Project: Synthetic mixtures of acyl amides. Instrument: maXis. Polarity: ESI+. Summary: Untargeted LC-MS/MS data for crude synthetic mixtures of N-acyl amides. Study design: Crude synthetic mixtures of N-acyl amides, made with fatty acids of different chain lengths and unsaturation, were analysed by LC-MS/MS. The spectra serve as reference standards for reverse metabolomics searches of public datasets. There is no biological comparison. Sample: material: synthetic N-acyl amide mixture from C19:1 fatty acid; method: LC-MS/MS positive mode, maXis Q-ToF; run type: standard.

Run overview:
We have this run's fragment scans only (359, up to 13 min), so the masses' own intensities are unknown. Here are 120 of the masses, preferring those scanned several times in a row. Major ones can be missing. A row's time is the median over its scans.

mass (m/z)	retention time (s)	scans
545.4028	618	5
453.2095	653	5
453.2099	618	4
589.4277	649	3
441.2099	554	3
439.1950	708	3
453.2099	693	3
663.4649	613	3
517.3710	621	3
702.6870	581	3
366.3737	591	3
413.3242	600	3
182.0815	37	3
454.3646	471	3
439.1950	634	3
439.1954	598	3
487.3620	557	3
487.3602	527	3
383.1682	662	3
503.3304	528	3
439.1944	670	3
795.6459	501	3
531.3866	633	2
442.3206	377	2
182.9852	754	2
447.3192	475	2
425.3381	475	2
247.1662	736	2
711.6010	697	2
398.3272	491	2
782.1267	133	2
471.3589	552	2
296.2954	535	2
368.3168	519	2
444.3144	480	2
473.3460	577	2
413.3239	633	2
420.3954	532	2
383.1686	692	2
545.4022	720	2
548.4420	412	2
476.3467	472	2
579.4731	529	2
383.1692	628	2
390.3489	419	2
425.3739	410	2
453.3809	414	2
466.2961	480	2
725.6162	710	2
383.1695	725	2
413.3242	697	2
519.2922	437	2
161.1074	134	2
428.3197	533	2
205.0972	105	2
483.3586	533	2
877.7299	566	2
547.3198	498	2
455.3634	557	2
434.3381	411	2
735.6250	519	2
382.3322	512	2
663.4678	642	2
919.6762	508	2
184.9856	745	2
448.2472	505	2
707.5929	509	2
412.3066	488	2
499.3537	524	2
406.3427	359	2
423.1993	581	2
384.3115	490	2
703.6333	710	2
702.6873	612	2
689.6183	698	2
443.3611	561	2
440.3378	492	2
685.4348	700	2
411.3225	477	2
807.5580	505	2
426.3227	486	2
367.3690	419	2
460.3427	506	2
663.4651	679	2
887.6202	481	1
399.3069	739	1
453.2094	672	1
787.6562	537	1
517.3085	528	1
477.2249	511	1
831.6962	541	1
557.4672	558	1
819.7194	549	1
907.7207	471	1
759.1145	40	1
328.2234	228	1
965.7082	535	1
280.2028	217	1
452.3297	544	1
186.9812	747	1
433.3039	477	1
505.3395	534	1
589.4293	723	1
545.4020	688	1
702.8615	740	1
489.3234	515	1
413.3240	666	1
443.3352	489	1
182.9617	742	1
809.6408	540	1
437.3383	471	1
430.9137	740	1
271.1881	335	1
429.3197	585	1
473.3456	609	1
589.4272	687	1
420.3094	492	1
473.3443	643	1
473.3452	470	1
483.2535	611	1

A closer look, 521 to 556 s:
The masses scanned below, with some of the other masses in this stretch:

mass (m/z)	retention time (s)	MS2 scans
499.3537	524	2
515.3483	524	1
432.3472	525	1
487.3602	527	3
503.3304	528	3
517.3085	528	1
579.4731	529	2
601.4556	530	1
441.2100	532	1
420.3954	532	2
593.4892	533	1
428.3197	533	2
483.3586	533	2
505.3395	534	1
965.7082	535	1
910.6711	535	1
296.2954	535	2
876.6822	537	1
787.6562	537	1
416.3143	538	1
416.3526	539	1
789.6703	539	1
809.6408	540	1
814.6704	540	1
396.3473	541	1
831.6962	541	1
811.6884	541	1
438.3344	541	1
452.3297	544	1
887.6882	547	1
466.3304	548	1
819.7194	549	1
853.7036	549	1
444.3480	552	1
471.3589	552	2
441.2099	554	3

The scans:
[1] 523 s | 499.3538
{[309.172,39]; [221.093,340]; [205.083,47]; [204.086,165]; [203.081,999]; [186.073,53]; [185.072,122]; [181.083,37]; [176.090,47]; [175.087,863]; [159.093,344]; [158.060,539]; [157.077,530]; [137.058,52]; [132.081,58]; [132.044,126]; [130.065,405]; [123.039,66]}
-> Tentative composition C30H47N2O4+.
Peaks:
m/z 203.081 C11H11N2O2+
m/z 185.072 C11H9N2O+
m/z 175.087 C10H11N2O+
m/z 159.093 C10H11N2+
m/z 158.060 C10H8NO+
m/z 157.077 C10H9N2+
m/z 132.081 C9H10N+
m/z 132.044 C8H6NO+
m/z 130.065 C9H8N+

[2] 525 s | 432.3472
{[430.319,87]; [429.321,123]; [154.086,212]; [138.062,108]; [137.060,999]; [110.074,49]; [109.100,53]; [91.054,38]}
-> Ion formula C27H46NO3+; adduct and structure open.
Peaks:
m/z 154.086 C8H12NO2+
m/z 137.060 C8H9O2+

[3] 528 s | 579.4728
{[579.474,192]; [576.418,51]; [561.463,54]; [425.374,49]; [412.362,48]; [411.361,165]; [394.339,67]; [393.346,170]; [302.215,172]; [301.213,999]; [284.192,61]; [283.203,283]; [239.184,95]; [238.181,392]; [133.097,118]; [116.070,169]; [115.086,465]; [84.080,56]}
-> By mass alone: 133.097 C5H13N2O2+, 115.086 C5H11N2O+, 84.080 C5H10N+. No confident formula. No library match.

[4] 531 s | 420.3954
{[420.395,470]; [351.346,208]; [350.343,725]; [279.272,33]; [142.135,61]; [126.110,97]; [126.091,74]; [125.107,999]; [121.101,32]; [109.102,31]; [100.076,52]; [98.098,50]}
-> Likely formula C26H49N3O ([M+H]+, ion C26H50N3O+).
Peaks:
m/z 420.395 C26H50N3O+ precursor
m/z 350.343 C23H44NO+ (loss of C3H6N2)
m/z 142.135 C7H16N3+
m/z 126.091 C7H12NO+
m/z 125.107 C7H13N2+
m/z 100.076 C5H10NO+

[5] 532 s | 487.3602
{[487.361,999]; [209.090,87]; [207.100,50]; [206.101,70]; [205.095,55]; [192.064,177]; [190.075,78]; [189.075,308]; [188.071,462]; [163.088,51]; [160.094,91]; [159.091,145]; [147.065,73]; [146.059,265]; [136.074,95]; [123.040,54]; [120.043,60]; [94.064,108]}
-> By mass alone: 159.091 C10H11N2+. Possible markers: 159.091 (tryptophan immonium). No confident formula. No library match.

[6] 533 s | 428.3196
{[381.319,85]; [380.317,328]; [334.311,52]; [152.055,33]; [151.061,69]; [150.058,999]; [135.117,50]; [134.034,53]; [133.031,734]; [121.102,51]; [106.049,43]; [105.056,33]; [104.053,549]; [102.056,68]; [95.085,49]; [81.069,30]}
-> Likely formula C24H45NO3S ([M+H]+, ion C24H46NO3S+). Likely class: Carboxylic acids and derivatives.
Peaks:
m/z 380.317 C23H42NO3+ (loss of CH4S)
m/z 334.311 C22H40NO+ (loss of C2H6O2S)
m/z 150.058 C5H12NO2S+
m/z 135.117 C10H15+
m/z 133.031 C5H9O2S+
m/z 121.102 C9H13+
m/z 104.053 C4H10NS+
m/z 102.056 C4H8NO2+
m/z 95.085 C7H11+

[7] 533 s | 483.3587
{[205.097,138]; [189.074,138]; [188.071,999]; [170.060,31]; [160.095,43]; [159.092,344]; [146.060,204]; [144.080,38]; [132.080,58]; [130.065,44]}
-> Ion formula C30H47N2O3+; adduct and structure open. Likely class: Carboxylic acids and derivatives.
Peaks:
m/z 205.097 C11H13N2O2+
m/z 188.071 C11H10NO2+
m/z 159.092 C10H11N2+
m/z 146.060 C9H8NO+
m/z 132.080 C9H10N+
m/z 130.065 C9H8N+

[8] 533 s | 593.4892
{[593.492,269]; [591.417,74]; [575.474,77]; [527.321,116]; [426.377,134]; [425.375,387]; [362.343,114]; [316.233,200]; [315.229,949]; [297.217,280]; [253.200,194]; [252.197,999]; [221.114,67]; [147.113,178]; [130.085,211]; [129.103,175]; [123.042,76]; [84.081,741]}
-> By mass alone: 147.113 C6H15N2O2+, 84.081 C5H10N+. Possible markers: 84.081 (lysine or pipecolate immonium). No confident formula. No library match.

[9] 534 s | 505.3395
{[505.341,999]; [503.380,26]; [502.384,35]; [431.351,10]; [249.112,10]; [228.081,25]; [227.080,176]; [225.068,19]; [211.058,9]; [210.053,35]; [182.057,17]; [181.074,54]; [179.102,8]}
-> Likely formula C30H46N2O3 ([M+Na]+, ion C30H46N2NaO3+). Another ion of the same compound would help confirm this.
Peaks:
m/z 505.341 C30H46N2NaO3+ precursor
m/z 227.080 C11H12N2NaO2+
m/z 210.053 C11H9NNaO2+
m/z 182.057 C10H9NNaO+
m/z 181.074 C10H10N2Na+

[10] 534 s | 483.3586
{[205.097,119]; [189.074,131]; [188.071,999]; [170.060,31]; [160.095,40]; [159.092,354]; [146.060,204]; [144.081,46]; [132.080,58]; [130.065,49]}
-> Elutes with scan 9, and the two masses fit one molecule, C30H46N2O3, as [M+Na]+ there and [M+H]+ here. That would make the ion C30H47N2O3+.
Peaks:
m/z 205.097 C11H13N2O2+
m/z 188.071 C11H10NO2+
m/z 159.092 C10H11N2+
m/z 146.060 C9H8NO+
m/z 144.081 C10H10N+
m/z 132.080 C9H10N+
m/z 130.065 C9H8N+

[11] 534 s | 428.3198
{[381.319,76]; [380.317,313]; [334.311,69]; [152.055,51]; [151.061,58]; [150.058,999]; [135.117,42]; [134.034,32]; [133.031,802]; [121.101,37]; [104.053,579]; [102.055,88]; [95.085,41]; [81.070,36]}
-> Likely formula C24H45NO3S ([M+H]+, ion C24H46NO3S+). Likely class: Carboxylic acids and derivatives.
Peaks:
m/z 380.317 C23H42NO3+ (loss of CH4S)
m/z 334.311 C22H40NO+ (loss of C2H6O2S)
m/z 150.058 C5H12NO2S+
m/z 135.117 C10H15+
m/z 133.031 C5H9O2S+
m/z 104.053 C4H10NS+
m/z 102.055 C4H8NO2+
m/z 95.085 C7H11+

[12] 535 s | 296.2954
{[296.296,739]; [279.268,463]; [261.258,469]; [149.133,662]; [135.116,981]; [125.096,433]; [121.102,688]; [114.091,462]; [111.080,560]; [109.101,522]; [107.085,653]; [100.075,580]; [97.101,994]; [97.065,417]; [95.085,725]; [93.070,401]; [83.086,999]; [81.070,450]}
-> A weak lead: FA 19:1 amide, C19H37NO, [M+H]+.
Peaks:
m/z 296.296 C19H38NO+ precursor
m/z 279.268 C19H35O+ (loss of NH3)
m/z 261.258 C19H33+ (loss of H2O + NH3)
m/z 149.133 C11H17+
m/z 135.116 C10H15+
m/z 125.096 C8H13O+ (loss of C11H25N)
m/z 121.102 C9H13+
m/z 114.091 C6H12NO+ (loss of C13H26)
m/z 111.080 C7H11O+ (loss of C12H27N)
m/z 109.101 C8H13+ (loss of C11H25NO)
m/z 107.085 C8H11+
m/z 100.075 C5H10NO+ (loss of C14H28)
m/z 97.101 C7H13+ (loss of C12H25NO)
m/z 97.065 C6H9O+ (loss of C13H29N)
m/z 95.085 C7H11+
m/z 93.070 C7H9+
m/z 83.086 C6H11+
m/z 81.070 C6H9+

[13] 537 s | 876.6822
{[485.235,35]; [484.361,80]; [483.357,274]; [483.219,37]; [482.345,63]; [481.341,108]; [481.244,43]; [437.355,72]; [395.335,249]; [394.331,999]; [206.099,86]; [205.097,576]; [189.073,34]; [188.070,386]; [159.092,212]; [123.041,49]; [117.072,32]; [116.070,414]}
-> Tentative composition C54H90N3O6+. Another ion of the same compound would help confirm this.
Peaks:
m/z 483.357 C30H47N2O3+
m/z 481.341 C30H45N2O3+
m/z 394.331 C24H44NO3+
m/z 205.097 C11H13N2O2+
m/z 188.070 C11H10NO2+
m/z 159.092 C10H11N2+
m/z 116.070 C5H10NO2+

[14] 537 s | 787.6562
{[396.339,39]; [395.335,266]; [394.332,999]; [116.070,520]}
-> Tentative composition C48H87N2O6+.
Peaks:
m/z 394.332 C24H44NO3+
m/z 116.070 C5H10NO2+

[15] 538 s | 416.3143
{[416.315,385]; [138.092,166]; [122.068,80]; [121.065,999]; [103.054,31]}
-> By mass alone: 138.092 C8H12NO+, 121.065 C8H9O+. No confident formula. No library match.

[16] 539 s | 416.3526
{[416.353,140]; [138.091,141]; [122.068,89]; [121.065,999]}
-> Ion formula C27H46NO2+; adduct and structure open. Likely class: Phenols.
Peaks:
m/z 416.353 C27H46NO2+ precursor
m/z 138.091 C8H12NO+
m/z 121.065 C8H9O+

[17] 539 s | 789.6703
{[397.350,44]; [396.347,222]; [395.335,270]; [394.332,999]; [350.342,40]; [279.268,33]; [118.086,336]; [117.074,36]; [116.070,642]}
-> By mass alone: 118.086 C5H12NO2+, 116.070 C5H10NO2+. No confident formula. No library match.

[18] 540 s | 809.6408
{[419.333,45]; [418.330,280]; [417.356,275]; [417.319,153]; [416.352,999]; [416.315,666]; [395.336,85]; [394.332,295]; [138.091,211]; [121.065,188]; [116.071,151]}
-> By mass alone: 138.091 C8H12NO+, 121.065 C8H9O+, 116.071 C5H10NO2+. No confident formula. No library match.

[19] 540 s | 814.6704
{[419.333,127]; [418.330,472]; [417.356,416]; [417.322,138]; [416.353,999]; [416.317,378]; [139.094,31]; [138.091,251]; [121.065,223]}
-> By mass alone: 138.091 C8H12NO+, 121.065 C8H9O+. No confident formula. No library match.

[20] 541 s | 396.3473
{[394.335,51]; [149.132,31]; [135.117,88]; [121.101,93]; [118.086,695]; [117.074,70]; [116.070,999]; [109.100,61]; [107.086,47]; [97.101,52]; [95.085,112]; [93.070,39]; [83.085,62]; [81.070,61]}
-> [M+H]+ of FA 19:1 amide of valine, C24H45NO3; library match, given at the level the spectrum supports. The chain is known only by its carbons and double bonds.
Peaks:
m/z 149.132 C11H17+
m/z 135.117 C10H15+
m/z 121.101 C9H13+
m/z 118.086 C5H12NO2+
m/z 116.070 C5H10NO2+
m/z 109.100 C8H13+
m/z 107.086 C8H11+
m/z 97.101 C7H13+
m/z 95.085 C7H11+
m/z 93.070 C7H9+
m/z 83.085 C6H11+
m/z 81.070 C6H9+

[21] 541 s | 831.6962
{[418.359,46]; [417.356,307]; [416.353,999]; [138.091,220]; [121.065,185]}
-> Possibly a dimer of the ion at 416.353. By mass alone: 138.091 C8H12NO+, 121.065 C8H9O+. No confident formula. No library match.

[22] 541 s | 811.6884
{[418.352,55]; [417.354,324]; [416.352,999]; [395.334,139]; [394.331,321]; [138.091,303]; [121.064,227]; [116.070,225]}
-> By mass alone: 138.091 C8H12NO+, 116.070 C5H10NO2+. No confident formula. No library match.

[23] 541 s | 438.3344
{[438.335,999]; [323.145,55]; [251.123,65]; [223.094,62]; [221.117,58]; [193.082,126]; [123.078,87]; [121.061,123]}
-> Ion formula C27H45NNaO2+; adduct and structure open. Another ion of the same compound would help confirm this.

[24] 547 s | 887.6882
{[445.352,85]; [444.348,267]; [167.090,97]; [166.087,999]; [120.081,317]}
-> Likely formula C28H45NO3 ([2M+H]+, ion C56H91N2O6+). Another ion of the same compound would help confirm this.
Peaks:
m/z 444.348 C28H46NO3+
m/z 166.087 C9H12NO2+
m/z 120.081 C8H10N+

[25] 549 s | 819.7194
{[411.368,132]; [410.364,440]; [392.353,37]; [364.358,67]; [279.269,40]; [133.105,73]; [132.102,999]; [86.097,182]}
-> By mass alone: 132.102 C6H14NO2+, 86.097 C5H12N+. Possible markers: 86.097 (leucine or isoleucine immonium). No confident formula. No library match.

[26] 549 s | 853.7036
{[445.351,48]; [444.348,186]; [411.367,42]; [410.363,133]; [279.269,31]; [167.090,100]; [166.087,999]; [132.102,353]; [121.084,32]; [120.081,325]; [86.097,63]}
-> By mass alone: 166.087 C9H12NO2+, 132.102 C6H14NO2+, 120.081 C8H10N+, 86.097 C5H12N+. Possible markers: 120.081 (phenylalanine immonium). No confident formula. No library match.

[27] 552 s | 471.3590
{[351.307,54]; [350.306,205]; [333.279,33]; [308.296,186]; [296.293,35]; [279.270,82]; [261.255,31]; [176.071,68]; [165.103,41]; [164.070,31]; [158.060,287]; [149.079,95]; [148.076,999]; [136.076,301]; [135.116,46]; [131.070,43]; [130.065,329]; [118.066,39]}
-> Ion formula C29H47N2O3+; adduct and structure open.
Peaks:
m/z 350.306 C22H40NO2+ (loss of C7H7NO)
m/z 308.296 C20H38NO+ (loss of C9H9NO2)
m/z 176.071 C10H10NO2+
m/z 165.103 C9H13N2O+
m/z 158.060 C10H8NO+
m/z 148.076 C9H10NO+
m/z 136.076 C8H10NO+
m/z 135.116 C10H15+
m/z 130.065 C9H8N+

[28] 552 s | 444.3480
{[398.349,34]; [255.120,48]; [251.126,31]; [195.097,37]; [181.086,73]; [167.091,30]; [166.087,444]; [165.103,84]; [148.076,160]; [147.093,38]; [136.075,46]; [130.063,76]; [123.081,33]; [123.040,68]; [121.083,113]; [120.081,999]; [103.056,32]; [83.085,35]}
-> Appears at about the same time as scan 24, and the two masses fit one molecule, C28H45NO3, as [2M+H]+ there and [M+H]+ here. That would make the ion C28H46NO3+.
Peaks:
m/z 181.086 C10H13O3+
m/z 166.087 C9H12NO2+
m/z 148.076 C9H10NO+
m/z 136.075 C8H10NO+
m/z 120.081 C8H10N+

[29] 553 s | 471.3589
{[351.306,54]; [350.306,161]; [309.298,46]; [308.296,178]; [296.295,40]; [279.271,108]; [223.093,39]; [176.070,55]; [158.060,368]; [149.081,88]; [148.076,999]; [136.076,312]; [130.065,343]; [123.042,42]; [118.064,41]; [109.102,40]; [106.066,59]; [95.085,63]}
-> Ion formula C29H47N2O3+; adduct and structure open.
Peaks:
m/z 351.306 C26H39+ (loss of C3H8N2O3)
m/z 350.306 C22H40NO2+ (loss of C7H7NO)
m/z 296.295 C19H38NO+ (loss of C10H9NO2)
m/z 176.070 C10H10NO2+
m/z 158.060 C10H8NO+
m/z 148.076 C9H10NO+
m/z 136.076 C8H10NO+
m/z 130.065 C9H8N+
m/z 109.102 C8H13+
m/z 106.066 C7H8N+
m/z 95.085 C7H11+

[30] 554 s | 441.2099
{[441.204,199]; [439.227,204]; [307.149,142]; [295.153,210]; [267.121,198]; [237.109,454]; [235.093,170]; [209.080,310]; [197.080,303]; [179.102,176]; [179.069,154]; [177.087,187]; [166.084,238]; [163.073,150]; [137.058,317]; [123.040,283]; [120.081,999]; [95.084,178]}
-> By mass alone: 120.081 C8H10N+. Possible markers: 120.081 (phenylalanine immonium). No confident formula. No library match.

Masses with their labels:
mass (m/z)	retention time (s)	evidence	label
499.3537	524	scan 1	tentatively C30H47N2O4+
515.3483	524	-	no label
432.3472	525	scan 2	C27H46NO3+
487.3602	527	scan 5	no label
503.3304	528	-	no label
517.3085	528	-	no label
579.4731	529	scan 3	no label
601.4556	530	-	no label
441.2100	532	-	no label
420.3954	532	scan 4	probably C26H49N3O [M+H]+
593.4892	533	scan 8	no label
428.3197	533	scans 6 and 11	probably C24H45NO3S [M+H]+
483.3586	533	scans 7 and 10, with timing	probably [M+H]+ of the molecule that gives 505.3395 (C30H46N2O3)
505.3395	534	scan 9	probably C30H46N2O3 [M+Na]+
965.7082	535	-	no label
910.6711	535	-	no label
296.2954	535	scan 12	tentatively FA 19:1 amide, C19H37NO [M+H]+, usually a lab contaminant
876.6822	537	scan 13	tentatively C54H90N3O6+
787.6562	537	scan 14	tentatively C48H87N2O6+
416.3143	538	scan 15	no label
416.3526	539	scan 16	C27H46NO2+
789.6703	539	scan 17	no label
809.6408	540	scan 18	no label
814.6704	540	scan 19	no label
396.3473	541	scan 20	putatively FA 19:1 amide of valine, C24H45NO3 [M+H]+
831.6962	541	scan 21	no label
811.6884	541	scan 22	no label
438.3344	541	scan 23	probably C27H45NNaO2+
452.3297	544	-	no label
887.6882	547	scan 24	probably C28H45NO3 [2M+H]+
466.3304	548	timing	probably [M+Na]+ of the molecule that gives 887.6882 (C28H45NO3)
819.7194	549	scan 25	no label
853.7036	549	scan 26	no label
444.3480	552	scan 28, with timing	probably [M+H]+ of the molecule that gives 887.6882 (C28H45NO3)
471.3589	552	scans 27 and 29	C29H47N2O3+
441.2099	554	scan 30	no label

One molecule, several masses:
- At 534 s, 2 masses probably come from one molecule, C30H46N2O3: 505.3395 [M+Na]+ and 483.3586 [M+H]+.
- At 547 s, 3 masses probably come from one molecule, C28H45NO3: 887.6882 [2M+H]+, 444.3480 [M+H]+ and 466.3304 [M+Na]+.